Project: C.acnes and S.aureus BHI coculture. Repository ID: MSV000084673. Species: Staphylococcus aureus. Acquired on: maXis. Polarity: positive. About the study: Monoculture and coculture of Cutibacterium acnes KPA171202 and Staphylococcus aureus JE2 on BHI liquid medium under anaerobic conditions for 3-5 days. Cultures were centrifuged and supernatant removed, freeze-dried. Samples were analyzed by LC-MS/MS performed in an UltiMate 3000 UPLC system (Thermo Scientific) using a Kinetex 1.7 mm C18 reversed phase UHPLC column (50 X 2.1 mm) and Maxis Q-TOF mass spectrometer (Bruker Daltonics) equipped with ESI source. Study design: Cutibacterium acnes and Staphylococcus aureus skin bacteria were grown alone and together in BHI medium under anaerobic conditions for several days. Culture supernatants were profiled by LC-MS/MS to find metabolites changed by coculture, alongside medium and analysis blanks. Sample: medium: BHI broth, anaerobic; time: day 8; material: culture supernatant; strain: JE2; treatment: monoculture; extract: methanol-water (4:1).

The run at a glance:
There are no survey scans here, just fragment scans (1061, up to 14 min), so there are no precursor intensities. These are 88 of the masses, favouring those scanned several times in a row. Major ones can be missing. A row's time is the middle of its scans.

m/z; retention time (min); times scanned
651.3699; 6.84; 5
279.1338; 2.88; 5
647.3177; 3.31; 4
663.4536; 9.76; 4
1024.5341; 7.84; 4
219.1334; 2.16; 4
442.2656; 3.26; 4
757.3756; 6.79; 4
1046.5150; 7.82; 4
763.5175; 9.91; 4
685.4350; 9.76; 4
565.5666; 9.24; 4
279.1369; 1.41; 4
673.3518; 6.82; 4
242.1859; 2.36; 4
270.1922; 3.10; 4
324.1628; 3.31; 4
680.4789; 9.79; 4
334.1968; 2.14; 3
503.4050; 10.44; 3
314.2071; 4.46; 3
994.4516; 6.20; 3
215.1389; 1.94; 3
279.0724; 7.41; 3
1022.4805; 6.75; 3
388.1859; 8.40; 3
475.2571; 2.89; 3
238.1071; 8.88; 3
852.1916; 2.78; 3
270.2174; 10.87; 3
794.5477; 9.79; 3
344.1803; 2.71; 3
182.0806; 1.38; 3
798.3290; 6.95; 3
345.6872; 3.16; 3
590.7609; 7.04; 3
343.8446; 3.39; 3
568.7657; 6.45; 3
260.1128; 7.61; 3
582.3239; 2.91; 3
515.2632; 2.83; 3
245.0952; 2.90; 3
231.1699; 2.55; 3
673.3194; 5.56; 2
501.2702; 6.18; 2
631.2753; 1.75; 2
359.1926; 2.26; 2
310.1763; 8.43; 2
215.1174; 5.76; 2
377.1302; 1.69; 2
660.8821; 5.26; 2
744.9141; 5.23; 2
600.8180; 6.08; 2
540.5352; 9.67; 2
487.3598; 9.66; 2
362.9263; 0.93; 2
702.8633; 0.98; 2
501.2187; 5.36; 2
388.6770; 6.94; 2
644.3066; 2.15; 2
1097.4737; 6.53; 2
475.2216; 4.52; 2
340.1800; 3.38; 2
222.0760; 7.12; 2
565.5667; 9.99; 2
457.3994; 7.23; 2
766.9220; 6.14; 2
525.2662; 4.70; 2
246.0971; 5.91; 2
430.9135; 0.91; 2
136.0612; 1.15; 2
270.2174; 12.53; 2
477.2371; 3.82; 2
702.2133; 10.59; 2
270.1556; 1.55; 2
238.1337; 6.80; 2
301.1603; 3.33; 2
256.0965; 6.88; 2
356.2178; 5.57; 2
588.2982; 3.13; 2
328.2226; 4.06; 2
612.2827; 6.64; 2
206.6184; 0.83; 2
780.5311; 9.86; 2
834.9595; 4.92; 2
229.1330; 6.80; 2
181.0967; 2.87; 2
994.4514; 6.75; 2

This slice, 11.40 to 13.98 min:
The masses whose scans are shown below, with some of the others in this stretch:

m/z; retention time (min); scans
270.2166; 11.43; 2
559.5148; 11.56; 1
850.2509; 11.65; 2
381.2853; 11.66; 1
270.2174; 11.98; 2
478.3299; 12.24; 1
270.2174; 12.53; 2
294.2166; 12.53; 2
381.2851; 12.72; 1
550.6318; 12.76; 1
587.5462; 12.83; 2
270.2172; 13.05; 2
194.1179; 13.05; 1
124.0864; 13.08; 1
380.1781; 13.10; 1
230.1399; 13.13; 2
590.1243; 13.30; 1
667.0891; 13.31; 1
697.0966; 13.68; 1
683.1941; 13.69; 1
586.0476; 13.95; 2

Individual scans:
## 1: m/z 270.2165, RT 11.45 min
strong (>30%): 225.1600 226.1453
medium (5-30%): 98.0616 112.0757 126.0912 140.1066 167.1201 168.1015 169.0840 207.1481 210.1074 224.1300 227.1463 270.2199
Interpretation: Ion formula probably C14H28N3O2+. A better scan would help confirm this.

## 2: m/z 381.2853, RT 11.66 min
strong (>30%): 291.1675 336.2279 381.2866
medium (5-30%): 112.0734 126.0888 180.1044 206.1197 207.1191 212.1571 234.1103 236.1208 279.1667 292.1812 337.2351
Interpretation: Formula: undetermined. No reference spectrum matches.

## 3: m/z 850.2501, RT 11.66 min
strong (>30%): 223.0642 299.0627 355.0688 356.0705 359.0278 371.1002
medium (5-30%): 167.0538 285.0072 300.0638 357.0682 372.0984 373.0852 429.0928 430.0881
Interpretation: Reads as siloxane background ion.

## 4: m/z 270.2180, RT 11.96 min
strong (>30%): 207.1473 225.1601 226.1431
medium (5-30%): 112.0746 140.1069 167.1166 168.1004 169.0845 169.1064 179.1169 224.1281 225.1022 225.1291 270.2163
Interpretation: Ion formula probably C14H28N3O2+. A better scan would help confirm this.

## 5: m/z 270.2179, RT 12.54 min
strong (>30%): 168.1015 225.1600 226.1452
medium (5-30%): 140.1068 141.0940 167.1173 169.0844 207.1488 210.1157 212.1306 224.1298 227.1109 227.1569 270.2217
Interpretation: Neutral losses: C2H7N to 225.1600. Small ions: 168.1015 C9H14NO2+, 167.1173 C9H15N2O+, 140.1068 C8H14NO+. Formula: undetermined. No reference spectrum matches.

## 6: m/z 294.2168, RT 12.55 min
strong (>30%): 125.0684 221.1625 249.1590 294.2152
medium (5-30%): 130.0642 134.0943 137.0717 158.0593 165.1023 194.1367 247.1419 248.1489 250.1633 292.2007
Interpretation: Neutral losses: C2H7N to 249.1590. Small ions: 130.0642 C9H8N+. Formula: undetermined. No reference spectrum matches.

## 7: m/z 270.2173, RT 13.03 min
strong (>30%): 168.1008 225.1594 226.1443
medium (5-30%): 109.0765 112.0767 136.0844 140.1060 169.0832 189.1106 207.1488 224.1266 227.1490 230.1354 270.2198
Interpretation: Likely formula C14H27N3O2 ([M+H]+, ion C14H28N3O2+). A better scan would help confirm this.
Peak formulas, by exact mass: 109.0765 C6H9N2+ | 140.1060 C8H14NO+ | 168.1008 C9H14NO2+ | 207.1488 C12H19N2O+ | 225.1594 C12H21N2O2+ loss of C2H7N

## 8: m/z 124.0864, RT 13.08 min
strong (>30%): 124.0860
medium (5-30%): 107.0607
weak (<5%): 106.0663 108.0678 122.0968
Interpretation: Likely formula C6H9N3 ([M+H]+, ion C6H10N3+).
Peak formulas, by exact mass: 107.0607 C6H7N2+ loss of NH3 | 124.0860 C6H10N3+ precursor
Possible structures for C6H9N3 [M+H]+ (probability): benzene-1,3,5-triamine, Nc1cc(N)cc(N)c1: 0.26 | benzene-1,2,4-triamine, Nc1ccc(N)c(N)c1: 0.12 | benzene-1,2,3-triamine, Nc1cccc(N)c1N: 0.05 | 2-amino-4,6-dimethylpyrimidine, Cc1cc(C)nc(N)n1: 0.04 | 2,5-dimethylpyrimidin-4-amine, Cc1ncc(C)c(N)n1: 0.04 | not listed: 0.49

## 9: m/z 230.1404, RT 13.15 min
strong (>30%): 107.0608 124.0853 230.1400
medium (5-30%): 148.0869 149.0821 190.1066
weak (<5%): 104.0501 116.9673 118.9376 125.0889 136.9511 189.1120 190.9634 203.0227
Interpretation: Ion formula probably C12H16N5+. A better scan would help confirm this.
Peak formulas, by exact mass: 107.0608 C6H7N2+ | 148.0869 C8H10N3+ loss of C4H6N2 | 149.0821 C7H9N4+ loss of C5H7N | 189.1120 C10H13N4+ loss of C2H3N | 230.1400 C12H16N5+ precursor

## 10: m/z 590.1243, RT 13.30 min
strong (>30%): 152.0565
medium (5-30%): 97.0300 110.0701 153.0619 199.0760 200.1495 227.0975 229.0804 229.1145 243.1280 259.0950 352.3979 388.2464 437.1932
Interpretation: Likely formula C19H24N7O13P ([M+H]+, ion C19H25N7O13P+). Class: Purine nucleotides.
Peak formulas, by exact mass: 110.0701 C5H8N3+ | 152.0565 C5H6N5O+ | 200.1495 C8H18N5O+
Possible structures for C19H24N7O13P [M+H]+ (probability): Nc1nc2c(ncn2C2OC(CO)C(OP(=O)(O)OCC3OC(n4ccc(=O)[nH]c4=O)C(O)C3O)C2O)c(=O)[nH]1: 0.15 | Nc1nc2c(ncn2C2OC(COP(=O)(O)OC3C(CO)OC(n4ccc(=O)[nH]c4=O)C3O)C(O)C2O)c(=O)[nH]1: 0.10 | N=c1nc(O)c2ncn(C3OC(COP(=O)(O)OC4C(O)C(CO)OC4n4ccc(O)nc4=O)C(O)C3O)c2[nH]1: 0.07 | Nc1nc2c(ncn2C2OC(CO)C(OP(=O)(O)OC3C(CO)OC(n4ccc(=O)[nH]c4=O)C3O)C2O)c(=O)[nH]1: 0.04 | Nc1nc2c(ncn2C2OC(CO)C(O)C2OP(=O)(O)OC2C(O)C(CO)OC2n2ccc(=O)[nH]c2=O)c(=O)[nH]1: 0.04 | not listed: 0.60

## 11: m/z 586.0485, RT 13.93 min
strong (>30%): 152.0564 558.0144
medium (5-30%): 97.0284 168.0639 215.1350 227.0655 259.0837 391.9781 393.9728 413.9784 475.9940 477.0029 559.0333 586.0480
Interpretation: Neutral losses: C2H4 to 558.0144. Small ions: 97.0284 C5H5O2+. Formula: undetermined. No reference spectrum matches.

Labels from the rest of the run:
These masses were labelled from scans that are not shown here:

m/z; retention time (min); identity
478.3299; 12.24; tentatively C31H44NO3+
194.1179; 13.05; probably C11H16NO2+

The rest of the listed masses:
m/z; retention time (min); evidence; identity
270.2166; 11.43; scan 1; tentatively C14H28N3O2+
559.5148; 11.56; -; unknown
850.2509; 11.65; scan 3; probably a siloxane background ion
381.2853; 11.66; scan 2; unknown
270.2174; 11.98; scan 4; tentatively C14H28N3O2+
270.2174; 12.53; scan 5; unknown
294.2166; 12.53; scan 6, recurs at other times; unknown (perhaps background, or a peak's tail)
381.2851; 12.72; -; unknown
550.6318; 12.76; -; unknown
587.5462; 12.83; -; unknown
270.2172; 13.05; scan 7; probably C14H27N3O2 [M+H]+
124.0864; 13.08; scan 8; probably C6H9N3 [M+H]+
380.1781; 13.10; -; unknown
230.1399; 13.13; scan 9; tentatively C12H16N5+
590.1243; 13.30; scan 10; probably C19H24N7O13P [M+H]+
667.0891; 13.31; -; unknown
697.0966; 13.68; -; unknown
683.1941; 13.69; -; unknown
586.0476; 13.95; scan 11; unknown